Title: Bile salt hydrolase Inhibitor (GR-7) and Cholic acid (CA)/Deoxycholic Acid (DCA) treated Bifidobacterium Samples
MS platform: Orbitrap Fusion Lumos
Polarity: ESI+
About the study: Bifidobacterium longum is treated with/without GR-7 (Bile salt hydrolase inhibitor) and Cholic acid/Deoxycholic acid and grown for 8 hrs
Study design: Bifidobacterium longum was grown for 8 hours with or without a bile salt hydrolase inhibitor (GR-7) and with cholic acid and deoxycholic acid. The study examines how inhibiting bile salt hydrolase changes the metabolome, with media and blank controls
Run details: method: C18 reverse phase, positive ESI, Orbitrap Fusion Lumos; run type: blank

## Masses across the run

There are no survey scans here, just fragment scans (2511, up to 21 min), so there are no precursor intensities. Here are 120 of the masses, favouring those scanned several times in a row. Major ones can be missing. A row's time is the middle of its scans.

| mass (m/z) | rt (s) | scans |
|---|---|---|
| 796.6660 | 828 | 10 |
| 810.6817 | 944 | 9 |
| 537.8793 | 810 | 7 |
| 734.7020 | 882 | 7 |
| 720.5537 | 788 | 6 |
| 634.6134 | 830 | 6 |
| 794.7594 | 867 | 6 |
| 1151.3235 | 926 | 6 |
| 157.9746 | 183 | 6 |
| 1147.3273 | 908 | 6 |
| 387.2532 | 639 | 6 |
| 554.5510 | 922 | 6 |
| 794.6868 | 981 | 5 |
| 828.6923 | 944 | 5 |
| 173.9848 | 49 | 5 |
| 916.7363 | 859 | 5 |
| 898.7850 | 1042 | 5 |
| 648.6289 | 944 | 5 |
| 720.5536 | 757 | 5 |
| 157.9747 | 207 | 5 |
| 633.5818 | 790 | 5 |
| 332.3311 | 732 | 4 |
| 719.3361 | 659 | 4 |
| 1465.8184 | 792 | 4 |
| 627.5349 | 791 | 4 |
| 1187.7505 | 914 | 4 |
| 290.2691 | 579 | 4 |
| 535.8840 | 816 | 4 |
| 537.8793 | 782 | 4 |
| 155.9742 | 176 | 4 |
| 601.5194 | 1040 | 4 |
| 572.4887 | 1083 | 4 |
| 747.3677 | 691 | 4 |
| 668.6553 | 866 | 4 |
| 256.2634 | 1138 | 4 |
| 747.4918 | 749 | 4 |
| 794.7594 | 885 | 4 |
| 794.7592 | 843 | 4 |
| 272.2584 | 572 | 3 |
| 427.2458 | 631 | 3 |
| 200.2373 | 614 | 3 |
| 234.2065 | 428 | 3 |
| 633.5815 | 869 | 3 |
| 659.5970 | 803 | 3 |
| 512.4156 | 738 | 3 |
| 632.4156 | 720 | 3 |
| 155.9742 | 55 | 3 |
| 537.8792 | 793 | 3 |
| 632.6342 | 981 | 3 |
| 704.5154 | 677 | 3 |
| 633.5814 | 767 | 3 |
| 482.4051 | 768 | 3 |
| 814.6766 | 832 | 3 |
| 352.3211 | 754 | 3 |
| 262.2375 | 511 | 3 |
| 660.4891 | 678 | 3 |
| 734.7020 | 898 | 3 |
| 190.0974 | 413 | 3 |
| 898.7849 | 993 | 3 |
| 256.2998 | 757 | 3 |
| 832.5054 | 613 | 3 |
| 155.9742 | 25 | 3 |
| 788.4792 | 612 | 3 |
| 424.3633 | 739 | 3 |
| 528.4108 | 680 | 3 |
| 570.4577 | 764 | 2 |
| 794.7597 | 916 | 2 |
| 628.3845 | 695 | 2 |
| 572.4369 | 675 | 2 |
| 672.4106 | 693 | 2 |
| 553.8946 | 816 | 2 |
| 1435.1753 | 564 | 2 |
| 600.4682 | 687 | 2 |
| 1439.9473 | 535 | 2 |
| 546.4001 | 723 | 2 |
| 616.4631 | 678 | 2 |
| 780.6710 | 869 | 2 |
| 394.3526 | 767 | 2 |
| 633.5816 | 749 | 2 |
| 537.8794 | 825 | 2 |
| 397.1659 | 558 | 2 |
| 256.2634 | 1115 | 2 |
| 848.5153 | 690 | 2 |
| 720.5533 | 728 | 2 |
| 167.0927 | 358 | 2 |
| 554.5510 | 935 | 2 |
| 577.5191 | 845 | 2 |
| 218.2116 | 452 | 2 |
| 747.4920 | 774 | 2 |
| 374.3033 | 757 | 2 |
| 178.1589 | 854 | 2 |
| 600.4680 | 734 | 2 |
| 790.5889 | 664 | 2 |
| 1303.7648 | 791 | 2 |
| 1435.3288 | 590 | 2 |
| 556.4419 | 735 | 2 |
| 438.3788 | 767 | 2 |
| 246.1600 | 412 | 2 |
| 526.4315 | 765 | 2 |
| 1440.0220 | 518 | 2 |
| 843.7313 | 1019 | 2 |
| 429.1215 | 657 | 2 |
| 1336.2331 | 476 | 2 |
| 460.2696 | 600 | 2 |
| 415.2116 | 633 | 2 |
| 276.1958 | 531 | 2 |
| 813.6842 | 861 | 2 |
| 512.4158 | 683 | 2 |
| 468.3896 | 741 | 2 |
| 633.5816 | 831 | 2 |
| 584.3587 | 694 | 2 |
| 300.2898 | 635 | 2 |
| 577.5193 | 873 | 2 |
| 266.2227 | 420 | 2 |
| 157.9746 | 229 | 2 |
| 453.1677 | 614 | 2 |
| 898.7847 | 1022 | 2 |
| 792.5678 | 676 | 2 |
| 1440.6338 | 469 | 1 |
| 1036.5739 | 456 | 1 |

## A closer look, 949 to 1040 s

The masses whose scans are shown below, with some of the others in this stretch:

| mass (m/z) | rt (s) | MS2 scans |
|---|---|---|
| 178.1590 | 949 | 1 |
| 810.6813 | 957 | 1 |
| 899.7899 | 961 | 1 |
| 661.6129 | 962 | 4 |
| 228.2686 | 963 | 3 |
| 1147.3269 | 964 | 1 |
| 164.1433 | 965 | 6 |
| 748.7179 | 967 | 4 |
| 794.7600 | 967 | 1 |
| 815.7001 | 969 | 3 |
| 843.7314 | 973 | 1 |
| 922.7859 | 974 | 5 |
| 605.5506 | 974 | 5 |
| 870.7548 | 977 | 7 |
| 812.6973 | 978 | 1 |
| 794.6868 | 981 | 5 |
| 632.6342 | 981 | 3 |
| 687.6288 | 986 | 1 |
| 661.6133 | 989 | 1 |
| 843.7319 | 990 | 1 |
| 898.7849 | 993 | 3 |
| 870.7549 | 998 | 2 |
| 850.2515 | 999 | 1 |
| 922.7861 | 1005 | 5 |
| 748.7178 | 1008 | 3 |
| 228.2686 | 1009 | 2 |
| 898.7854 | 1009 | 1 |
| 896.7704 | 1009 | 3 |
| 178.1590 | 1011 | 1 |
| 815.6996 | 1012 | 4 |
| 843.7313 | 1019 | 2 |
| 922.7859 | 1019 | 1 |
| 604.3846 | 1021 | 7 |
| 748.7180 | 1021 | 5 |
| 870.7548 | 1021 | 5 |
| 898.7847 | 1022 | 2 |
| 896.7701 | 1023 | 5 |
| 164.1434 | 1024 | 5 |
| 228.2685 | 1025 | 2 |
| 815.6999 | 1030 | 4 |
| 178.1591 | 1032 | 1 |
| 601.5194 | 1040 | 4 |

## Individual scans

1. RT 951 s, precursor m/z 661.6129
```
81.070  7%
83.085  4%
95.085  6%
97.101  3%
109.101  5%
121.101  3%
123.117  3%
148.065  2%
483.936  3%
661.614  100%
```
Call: Tentative composition C43H81O4+. Confidence 0.85.
Peak formulas, by exact mass: 661.614 precursor; 123.117 C9H15+; 121.101 C9H13+; 109.101 C8H13+; 97.101 C7H13+; 95.085 C7H11+; 83.085 C6H11+; 81.070 C6H9+

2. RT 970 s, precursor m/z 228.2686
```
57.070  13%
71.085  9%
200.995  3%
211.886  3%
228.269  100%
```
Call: The ion is C15H34N+. Confidence 1.00. Class: Organonitrogen compounds.
Peak formulas, by exact mass: 228.269 precursor; 71.085 C5H11+; 57.070 C4H9+

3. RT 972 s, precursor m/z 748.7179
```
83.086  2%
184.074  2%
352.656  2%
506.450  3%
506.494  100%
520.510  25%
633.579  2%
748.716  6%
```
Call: The ion is C48H94NO4+. Confidence 0.96. Class: Fatty Acyls.
Peak formulas, by exact mass: 748.716 precursor; 506.494 C33H64NO2+

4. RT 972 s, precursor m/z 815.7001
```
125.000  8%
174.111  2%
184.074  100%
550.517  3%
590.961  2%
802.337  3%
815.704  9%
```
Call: Lipid: SM 42:1;O2 (C47H95N2O6P, [M+H]+).
Peak formulas, by exact mass: 815.704 precursor; 184.074 C5H15NO4P+; 125.000 C2H6O4P+

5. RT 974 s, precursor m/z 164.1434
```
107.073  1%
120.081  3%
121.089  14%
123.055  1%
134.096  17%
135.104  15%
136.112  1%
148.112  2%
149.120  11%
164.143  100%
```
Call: C11H18N+; most likely C11H17N as [M+H]+. No structure assigned. Confidence 0.98.
Peak formulas, by exact mass: 164.143 precursor; 149.120 C10H15N+•; 148.112 C10H14N+ (CH4 lost); 136.112 C9H14N+ (C2H4 lost); 135.104 C9H13N+•; 134.096 C9H12N+ (C2H6 lost); 121.089 C8H11N+•; 120.081 C8H10N+ (C3H8 lost)

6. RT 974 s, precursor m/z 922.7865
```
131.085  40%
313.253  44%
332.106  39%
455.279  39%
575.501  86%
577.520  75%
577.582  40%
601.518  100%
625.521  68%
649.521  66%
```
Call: The ion is C59H104NO6+.

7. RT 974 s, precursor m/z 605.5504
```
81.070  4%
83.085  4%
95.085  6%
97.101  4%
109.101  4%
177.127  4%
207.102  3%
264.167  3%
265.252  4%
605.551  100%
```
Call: Tentative composition C39H73O4+. Confidence 0.65.
Peak formulas, by exact mass: 605.551 precursor; 265.252 C18H33O+; 207.102 C12H15O3+; 177.127 C12H17O+; 109.101 C8H13+; 97.101 C7H13+; 95.085 C7H11+; 83.085 C6H11+; 81.070 C6H9+

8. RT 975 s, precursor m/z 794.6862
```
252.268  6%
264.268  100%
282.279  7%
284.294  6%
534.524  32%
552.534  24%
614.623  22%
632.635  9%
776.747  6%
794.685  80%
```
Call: C48H92NO7+; most likely C48H93NO8 as [M+H-H2O]+. No structure assigned. Confidence 0.95.
Peak formulas, by exact mass: 794.685 precursor; 632.635 C42H82NO2+; 614.623 C42H80NO+; 552.534 C35H70NO3+; 534.524 C35H68NO2+; 284.294 C18H38NO+; 282.279 C18H36NO+; 264.268 C18H34N+; 252.268 C17H34N+

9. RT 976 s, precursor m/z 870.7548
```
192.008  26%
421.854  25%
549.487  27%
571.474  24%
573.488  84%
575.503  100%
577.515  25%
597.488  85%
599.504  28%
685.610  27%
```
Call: The ion is C55H100NO6+. Confidence 0.99. Class: Glycerolipids.
Peak formulas, by exact mass: 599.504 C39H67O4+; 597.488 C39H65O4+; 575.503 C37H67O4+; 573.488 C37H65O4+; 549.487 C35H65O4+

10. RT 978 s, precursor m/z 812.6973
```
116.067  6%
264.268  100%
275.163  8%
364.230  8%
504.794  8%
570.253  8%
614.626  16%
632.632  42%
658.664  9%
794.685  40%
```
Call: Appears at about the same time as scan 8, and the two masses fit one molecule, C48H93NO8, as [M+H-H2O]+ there and [M+H]+ here. HexCer 18:1;O2/24:0, C48H93NO8, [M+H]+; hexosylceramide by its class-specific fragments. Double-bond positions are not determined.
Peak formulas, by exact mass: 794.685 C48H92NO7+ (H2O lost); 632.632 C42H82NO2+; 275.163 C17H23O3+; 264.268 C18H34N+

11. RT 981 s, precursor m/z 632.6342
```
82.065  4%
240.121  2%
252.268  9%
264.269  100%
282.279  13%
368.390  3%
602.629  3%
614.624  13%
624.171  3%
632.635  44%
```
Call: The ion is C42H82NO2+. Confidence 1.00.
Peak formulas, by exact mass: 632.635 precursor; 614.624 C42H80NO+ (H2O lost); 282.279 C18H36NO+; 264.269 C18H34N+; 252.268 C17H34N+; 82.065 C5H8N+

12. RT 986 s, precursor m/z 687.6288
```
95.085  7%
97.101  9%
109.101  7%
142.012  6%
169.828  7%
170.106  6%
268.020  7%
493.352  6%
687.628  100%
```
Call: Tentative composition C45H83O4+.

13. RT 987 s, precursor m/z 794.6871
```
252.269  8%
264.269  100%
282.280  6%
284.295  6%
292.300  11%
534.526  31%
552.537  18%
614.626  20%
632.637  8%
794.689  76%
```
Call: Comes out with scan 10, and the two masses fit one molecule, C48H93NO8, as [M+H]+ there and [M+H-H2O]+ here. The ion is then C48H92NO7+.
Peak formulas, by exact mass: 794.689 precursor; 292.300 C20H38N+; 284.295 C18H38NO+; 264.269 C18H34N+; 252.269 C17H34N+

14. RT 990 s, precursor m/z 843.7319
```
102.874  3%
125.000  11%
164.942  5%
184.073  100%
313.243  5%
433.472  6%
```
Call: Lipid: SM 44:1;O2 (C49H99N2O6P, [M+H]+). Only the total of carbons and double bonds is known.
Peak formulas, by exact mass: 184.073 C5H15NO4P+; 125.000 C2H6O4P+

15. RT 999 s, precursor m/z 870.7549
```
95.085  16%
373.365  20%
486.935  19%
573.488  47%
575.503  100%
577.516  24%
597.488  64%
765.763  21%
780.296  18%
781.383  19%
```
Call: Level 3: TG 52:5 | C55H96O6 | [M+NH4]+.
Peak formulas, by exact mass: 597.488 C39H65O4+; 575.503 C37H67O4+; 573.488 C37H65O4+; 95.085 C7H11+

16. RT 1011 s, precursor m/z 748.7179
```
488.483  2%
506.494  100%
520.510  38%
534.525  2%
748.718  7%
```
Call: The ion is C48H94NO4+. Confidence 0.96.
Peak formulas, by exact mass: 748.718 precursor; 520.510 C34H66NO2+; 506.494 C33H64NO2+

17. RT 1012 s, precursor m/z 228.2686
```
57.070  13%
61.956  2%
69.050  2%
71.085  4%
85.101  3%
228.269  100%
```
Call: The ion is C15H34N+. Confidence 1.00. Class: Organonitrogen compounds.
Peak formulas, by exact mass: 228.269 precursor; 85.101 C6H13+; 71.085 C5H11+; 57.070 C4H9+

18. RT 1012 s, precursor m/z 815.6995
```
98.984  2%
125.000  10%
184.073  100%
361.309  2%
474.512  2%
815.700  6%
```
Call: Lipid: SM 42:1;O2 (C47H95N2O6P, [M+H]+).
Peak formulas, by exact mass: 815.700 precursor; 184.073 C5H15NO4P+; 125.000 C2H6O4P+

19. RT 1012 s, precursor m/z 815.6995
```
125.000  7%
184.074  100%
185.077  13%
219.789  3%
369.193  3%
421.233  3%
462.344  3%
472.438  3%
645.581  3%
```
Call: Fragments are those of a sphingomyelin. Mass fits SM 42:1;O2, C47H95N2O6P, as [M+H]+.
Peak formulas, by exact mass: 184.074 C5H15NO4P+; 125.000 C2H6O4P+

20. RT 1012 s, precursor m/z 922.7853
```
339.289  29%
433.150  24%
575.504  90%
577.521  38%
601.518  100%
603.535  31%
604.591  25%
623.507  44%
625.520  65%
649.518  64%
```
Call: The ion is C59H104NO6+. Confidence 1.00.
Peak formulas, by exact mass: 649.518 C43H69O4+; 625.520 C41H69O4+; 603.535 C39H71O4+; 601.518 C39H69O4+; 577.521 C40H67NO+•; 575.504 C37H67O4+; 339.289 C21H39O3+

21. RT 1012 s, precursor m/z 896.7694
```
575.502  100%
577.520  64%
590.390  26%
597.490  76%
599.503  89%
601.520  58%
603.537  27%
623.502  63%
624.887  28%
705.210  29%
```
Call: The ion is C57H102NO6+. Confidence 1.00.
Peak formulas, by exact mass: 623.502 C41H67O4+; 603.537 C42H69NO+•; 599.503 C39H67O4+; 577.520 C40H67NO+•; 575.502 C37H67O4+

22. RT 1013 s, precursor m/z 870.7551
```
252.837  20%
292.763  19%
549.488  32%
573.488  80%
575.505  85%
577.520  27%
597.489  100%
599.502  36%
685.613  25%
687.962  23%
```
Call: triacylglycerol; TG 52:5; C55H96O6; [M+NH4]+.
Peak formulas, by exact mass: 685.613 C45H81O4+; 599.502 C39H67O4+; 597.489 C39H65O4+; 577.520 C37H69O4+; 573.488 C37H65O4+; 549.488 C35H65O4+

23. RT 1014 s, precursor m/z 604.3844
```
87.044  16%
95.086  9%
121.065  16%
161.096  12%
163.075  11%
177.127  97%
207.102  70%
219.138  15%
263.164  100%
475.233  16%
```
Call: [M+NH4]+ of C34H50O8: Cc1cc(CCC(=O)OCCOCCOCCOC(=O)CCc2cc(C)c(O)c(C(C)(C)C)c2)cc(C(C)(C)C)c1O, or an isomer much like it. Confidence 0.91.
Peak formulas, by exact mass: 475.233 C26H35O8+; 263.164 C16H23O3+; 219.138 C14H19O2+; 207.102 C12H15O3+; 177.127 C12H17O+; 163.075 C10H11O2+; 161.096 C11H13O+; 121.065 C8H9O+; 95.086 C7H11+; 87.044 C4H7O2+
Candidates for C34H50O8 [M+NH4]+, with the chance of each: 0.41 Cc1cc(CCC(=O)OCCOCCOCCOC(=O)CCc2cc(C)c(O)c(C(C)(C)C)c2)cc(C(C)(C)C)c1O; 0.59 other

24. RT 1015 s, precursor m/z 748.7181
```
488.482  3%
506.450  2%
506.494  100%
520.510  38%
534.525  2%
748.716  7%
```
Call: The ion is C48H94NO4+. Confidence 0.96.
Peak formulas, by exact mass: 748.716 precursor; 506.494 C33H64NO2+

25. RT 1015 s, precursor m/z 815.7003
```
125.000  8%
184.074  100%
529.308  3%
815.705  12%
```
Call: [M+H]+ of SM 42:1;O2, C47H95N2O6P (rule-based lipid annotation). Only the total of carbons and double bonds is known.
Peak formulas, by exact mass: 815.705 precursor; 184.074 C5H15NO4P+; 125.000 C2H6O4P+

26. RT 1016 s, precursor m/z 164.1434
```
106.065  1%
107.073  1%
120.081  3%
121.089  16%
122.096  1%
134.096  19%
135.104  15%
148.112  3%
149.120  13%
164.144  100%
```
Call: C11H18N+; most likely C11H17N as [M+H]+. No structure assigned. Confidence 0.97. Class: Pyridines and derivatives.
Peak formulas, by exact mass: 164.144 precursor; 149.120 C10H15N+•; 148.112 C10H14N+ (CH4 lost); 135.104 C9H13N+•; 134.096 C9H12N+ (C2H6 lost); 122.096 C8H12N+ (C3H6 lost); 121.089 C8H11N+•; 120.081 C8H10N+ (C3H8 lost); 106.065 C7H8N+ (C4H10 lost)

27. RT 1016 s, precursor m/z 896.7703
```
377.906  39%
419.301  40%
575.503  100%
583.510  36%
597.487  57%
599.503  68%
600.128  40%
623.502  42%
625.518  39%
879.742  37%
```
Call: The ion is C57H102NO6+. Confidence 1.00.
Peak formulas, by exact mass: 879.742 C57H99O6+ (NH3 lost); 625.518 C41H69O4+; 623.502 C41H67O4+; 599.503 C39H67O4+; 597.487 C39H65O4+; 575.503 C37H67O4+

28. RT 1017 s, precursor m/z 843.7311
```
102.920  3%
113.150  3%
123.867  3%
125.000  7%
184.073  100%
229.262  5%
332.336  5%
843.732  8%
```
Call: Fragments are those of a sphingomyelin. Mass fits SM 44:1;O2, C49H99N2O6P, as [M+H]+.
Peak formulas, by exact mass: 843.732 precursor; 184.073 C5H15NO4P+; 125.000 C2H6O4P+

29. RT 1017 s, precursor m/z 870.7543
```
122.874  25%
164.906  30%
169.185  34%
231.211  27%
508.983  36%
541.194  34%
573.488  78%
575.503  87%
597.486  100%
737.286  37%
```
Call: triacylglycerol; TG 52:5; C55H96O6; [M+NH4]+.
Peak formulas, by exact mass: 597.486 C39H65O4+; 575.503 C37H67O4+; 573.488 C37H65O4+; 231.211 C17H27+

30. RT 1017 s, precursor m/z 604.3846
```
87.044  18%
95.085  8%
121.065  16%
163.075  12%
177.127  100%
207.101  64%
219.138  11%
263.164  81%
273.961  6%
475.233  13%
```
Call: [M+NH4]+ of C34H50O8: Cc1cc(CCC(=O)OCCOCCOCCOC(=O)CCc2cc(C)c(O)c(C(C)(C)C)c2)cc(C(C)(C)C)c1O, or an isomer much like it. Confidence 0.92.
Peak formulas, by exact mass: 475.233 C26H35O8+; 263.164 C16H23O3+; 219.138 C14H19O2+; 207.101 C12H15O3+; 177.127 C12H17O+; 163.075 C10H11O2+; 121.065 C8H9O+; 95.085 C7H11+; 87.044 C4H7O2+
Candidates for C34H50O8 [M+NH4]+, with the chance of each: 0.42 Cc1cc(CCC(=O)OCCOCCOCCOC(=O)CCc2cc(C)c(O)c(C(C)(C)C)c2)cc(C(C)(C)C)c1O; 0.58 other

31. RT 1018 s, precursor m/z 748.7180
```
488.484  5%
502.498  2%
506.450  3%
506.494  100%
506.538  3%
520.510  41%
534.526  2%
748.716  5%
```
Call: The ion is C48H94NO4+. Confidence 0.96.
Peak formulas, by exact mass: 748.716 precursor; 506.494 C33H64NO2+

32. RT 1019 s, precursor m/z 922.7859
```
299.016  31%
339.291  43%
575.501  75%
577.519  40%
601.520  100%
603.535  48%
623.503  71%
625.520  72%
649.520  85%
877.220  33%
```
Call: The ion is C59H104NO6+. Confidence 1.00. Class: Glycerolipids.
Peak formulas, by exact mass: 649.520 C43H69O4+; 625.520 C41H69O4+; 623.503 C41H67O4+; 603.535 C39H71O4+; 601.520 C42H67NO+•; 577.519 C37H69O4+; 575.501 C37H67O4+

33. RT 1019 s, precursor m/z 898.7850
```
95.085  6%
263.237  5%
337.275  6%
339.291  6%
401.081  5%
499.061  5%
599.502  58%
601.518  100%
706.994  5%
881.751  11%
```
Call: [M+NH4]+ of TG 54:5, C57H100O6 (rule-based lipid annotation).
Peak formulas, by exact mass: 601.518 C39H69O4+; 599.502 C39H67O4+; 263.237 C18H31O+; 95.085 C7H11+

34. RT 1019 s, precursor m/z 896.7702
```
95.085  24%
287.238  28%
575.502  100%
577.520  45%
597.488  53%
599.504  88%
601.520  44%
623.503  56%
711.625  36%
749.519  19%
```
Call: Level 3: TG 54:6 | C57H98O6 | [M+NH4]+.
Peak formulas, by exact mass: 623.503 C41H67O4+; 599.504 C39H67O4+; 597.488 C39H65O4+; 577.520 C37H69O4+; 575.502 C37H67O4+; 95.085 C7H11+

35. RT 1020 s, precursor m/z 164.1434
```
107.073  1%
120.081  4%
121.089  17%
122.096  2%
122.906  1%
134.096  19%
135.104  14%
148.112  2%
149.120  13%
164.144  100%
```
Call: C11H18N+; most likely C11H17N as [M+H]+. No structure assigned. Confidence 0.96.
Peak formulas, by exact mass: 164.144 precursor; 149.120 C10H15N+•; 148.112 C10H14N+ (CH4 lost); 135.104 C9H13N+•; 134.096 C9H12N+ (C2H6 lost); 122.096 C8H12N+ (C3H6 lost); 121.089 C8H11N+•; 120.081 C8H10N+ (C3H8 lost)

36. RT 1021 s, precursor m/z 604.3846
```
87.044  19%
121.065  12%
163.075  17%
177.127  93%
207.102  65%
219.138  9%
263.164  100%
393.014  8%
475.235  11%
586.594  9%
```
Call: [M+NH4]+ of C34H50O8: Cc1cc(CCC(=O)OCCOCCOCCOC(=O)CCc2cc(C)c(O)c(C(C)(C)C)c2)cc(C(C)(C)C)c1O, or an isomer much like it. Confidence 0.92.
Peak formulas, by exact mass: 263.164 C16H23O3+; 219.138 C14H19O2+; 207.102 C12H15O3+; 177.127 C12H17O+; 163.075 C10H11O2+; 121.065 C8H9O+; 87.044 C4H7O2+
Candidates for C34H50O8 [M+NH4]+, with the chance of each: 0.42 Cc1cc(CCC(=O)OCCOCCOCCOC(=O)CCc2cc(C)c(O)c(C(C)(C)C)c2)cc(C(C)(C)C)c1O; 0.58 other

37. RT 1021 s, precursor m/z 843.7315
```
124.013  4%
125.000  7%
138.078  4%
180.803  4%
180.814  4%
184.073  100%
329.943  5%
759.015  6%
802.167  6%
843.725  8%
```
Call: SM 44:1;O2, C49H99N2O6P, [M+H]+; sphingomyelin by its class-specific fragments.
Peak formulas, by exact mass: 843.725 precursor; 184.073 C5H15NO4P+; 125.000 C2H6O4P+

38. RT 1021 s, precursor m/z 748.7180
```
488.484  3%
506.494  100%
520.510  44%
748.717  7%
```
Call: The ion is C48H94NO4+. Confidence 0.96.
Peak formulas, by exact mass: 748.717 precursor; 506.494 C33H64NO2+

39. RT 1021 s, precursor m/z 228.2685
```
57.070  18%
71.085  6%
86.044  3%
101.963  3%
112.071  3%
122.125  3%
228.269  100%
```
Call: The ion is C15H34N+. Confidence 0.99. Class: Organonitrogen compounds.
Peak formulas, by exact mass: 228.269 precursor; 71.085 C5H11+; 57.070 C4H9+

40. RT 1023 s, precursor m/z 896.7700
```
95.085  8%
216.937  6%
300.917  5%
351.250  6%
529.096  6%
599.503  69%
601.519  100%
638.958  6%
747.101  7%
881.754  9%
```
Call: triacylglycerol; TG 54:6; C57H98O6; [M+NH4]+. Sum composition; the individual chains are not resolved.
Peak formulas, by exact mass: 601.519 C39H69O4+; 599.503 C39H67O4+; 95.085 C7H11+

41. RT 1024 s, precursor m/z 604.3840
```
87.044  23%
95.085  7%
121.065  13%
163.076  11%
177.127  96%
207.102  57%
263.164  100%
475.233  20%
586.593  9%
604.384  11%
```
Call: [M+NH4]+ of C34H50O8: Cc1cc(CCC(=O)OCCOCCOCCOC(=O)CCc2cc(C)c(O)c(C(C)(C)C)c2)cc(C(C)(C)C)c1O, or an isomer much like it. Confidence 0.92.
Peak formulas, by exact mass: 604.384 precursor; 475.233 C26H35O8+; 263.164 C16H23O3+; 207.102 C12H15O3+; 177.127 C12H17O+; 163.076 C10H11O2+; 121.065 C8H9O+; 95.085 C7H11+; 87.044 C4H7O2+
Candidates for C34H50O8 [M+NH4]+, with the chance of each: 0.42 Cc1cc(CCC(=O)OCCOCCOCCOC(=O)CCc2cc(C)c(O)c(C(C)(C)C)c2)cc(C(C)(C)C)c1O; 0.58 other

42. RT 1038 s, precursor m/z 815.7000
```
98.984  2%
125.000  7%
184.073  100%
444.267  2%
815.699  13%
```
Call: sphingomyelin; SM 42:1;O2; C47H95N2O6P; [M+H]+.
Peak formulas, by exact mass: 815.699 precursor; 184.073 C5H15NO4P+; 125.000 C2H6O4P+

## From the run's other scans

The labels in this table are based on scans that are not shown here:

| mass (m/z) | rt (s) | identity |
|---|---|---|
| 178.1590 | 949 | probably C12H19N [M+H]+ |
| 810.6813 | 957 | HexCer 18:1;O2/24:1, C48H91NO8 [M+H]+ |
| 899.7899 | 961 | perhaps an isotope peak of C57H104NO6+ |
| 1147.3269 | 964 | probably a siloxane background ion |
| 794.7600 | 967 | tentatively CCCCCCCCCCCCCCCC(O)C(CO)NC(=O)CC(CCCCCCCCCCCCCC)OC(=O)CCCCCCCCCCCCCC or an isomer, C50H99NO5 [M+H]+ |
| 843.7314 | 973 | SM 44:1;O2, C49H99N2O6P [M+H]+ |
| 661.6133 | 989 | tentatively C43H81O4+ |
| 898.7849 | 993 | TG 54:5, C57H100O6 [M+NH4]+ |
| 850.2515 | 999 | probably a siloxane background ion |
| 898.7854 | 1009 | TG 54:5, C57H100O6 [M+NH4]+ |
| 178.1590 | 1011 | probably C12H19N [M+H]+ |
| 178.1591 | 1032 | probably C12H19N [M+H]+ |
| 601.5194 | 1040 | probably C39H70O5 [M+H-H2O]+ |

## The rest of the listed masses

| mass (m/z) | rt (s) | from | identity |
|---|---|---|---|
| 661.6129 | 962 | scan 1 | tentatively C43H81O4+ |
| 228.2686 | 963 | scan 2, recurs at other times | C15H34N+ (perhaps background, or a peak's tail) |
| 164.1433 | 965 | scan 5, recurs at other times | probably C11H17N [M+H]+ (perhaps background, or a peak's tail) |
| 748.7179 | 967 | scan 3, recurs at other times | C48H94NO4+ (perhaps background, or a peak's tail) |
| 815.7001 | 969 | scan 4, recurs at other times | SM 42:1;O2, C47H95N2O6P [M+H]+ (perhaps background, or a peak's tail) |
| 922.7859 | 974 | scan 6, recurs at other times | probably C59H104NO6+ (perhaps background, or a peak's tail) |
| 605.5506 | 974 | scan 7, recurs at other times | tentatively C39H73O4+ (perhaps background, or a peak's tail) |
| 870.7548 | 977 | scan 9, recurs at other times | C55H100NO6+ (perhaps background, or a peak's tail) |
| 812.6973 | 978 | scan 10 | HexCer 18:1;O2/24:0, C48H93NO8 [M+H]+ |
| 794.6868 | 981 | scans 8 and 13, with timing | probably [M+H-H2O]+ of the molecule that gives 812.6973 (HexCer 18:1;O2/24:0) |
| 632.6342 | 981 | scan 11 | C42H82NO2+ |
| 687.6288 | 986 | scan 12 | tentatively C45H83O4+ |
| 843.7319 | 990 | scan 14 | SM 44:1;O2, C49H99N2O6P [M+H]+ |
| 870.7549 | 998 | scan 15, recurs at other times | TG 52:5, C55H96O6 [M+NH4]+ (perhaps background, or a peak's tail) |
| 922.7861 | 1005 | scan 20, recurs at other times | C59H104NO6+ (perhaps background, or a peak's tail) |
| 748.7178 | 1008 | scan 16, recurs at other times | C48H94NO4+ (perhaps background, or a peak's tail) |
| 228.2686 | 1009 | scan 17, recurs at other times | C15H34N+ (perhaps background, or a peak's tail) |
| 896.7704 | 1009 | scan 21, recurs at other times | C57H102NO6+ (perhaps background, or a peak's tail) |
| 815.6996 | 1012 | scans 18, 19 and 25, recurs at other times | SM 42:1;O2, C47H95N2O6P [M+H]+ (perhaps background, or a peak's tail) |
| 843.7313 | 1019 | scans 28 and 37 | SM 44:1;O2, C49H99N2O6P [M+H]+ |
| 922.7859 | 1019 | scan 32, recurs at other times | C59H104NO6+ (perhaps background, or a peak's tail) |
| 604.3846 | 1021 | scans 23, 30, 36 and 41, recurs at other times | Cc1cc(CCC(=O)OCCOCCOCCOC(=O)CCc2cc(C)c(O)c(C(C)(C)C)c2)cc(C(C)(C)C)c1O or an isomer, C34H50O8 [M+NH4]+, usually a lab contaminant (perhaps background, or a peak's tail) |
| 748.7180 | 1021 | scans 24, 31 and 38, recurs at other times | C48H94NO4+ (perhaps background, or a peak's tail) |
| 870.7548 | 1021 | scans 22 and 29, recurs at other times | TG 52:5, C55H96O6 [M+NH4]+ (perhaps background, or a peak's tail) |
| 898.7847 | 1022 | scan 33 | TG 54:5, C57H100O6 [M+NH4]+ |
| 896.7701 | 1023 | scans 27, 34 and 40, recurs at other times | TG 54:6, C57H98O6 [M+NH4]+ (perhaps background, or a peak's tail) |
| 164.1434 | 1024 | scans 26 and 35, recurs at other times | probably C11H17N [M+H]+ (perhaps background, or a peak's tail) |
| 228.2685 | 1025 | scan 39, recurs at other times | C15H34N+ (perhaps background, or a peak's tail) |
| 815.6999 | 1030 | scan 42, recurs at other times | SM 42:1;O2, C47H95N2O6P [M+H]+ (perhaps background, or a peak's tail) |

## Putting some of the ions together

- At 978 s, 2 masses probably come from one molecule, HexCer 18:1;O2/24:0 (C48H93NO8): 812.6973 [M+H]+ and 794.6868 [M+H-H2O]+.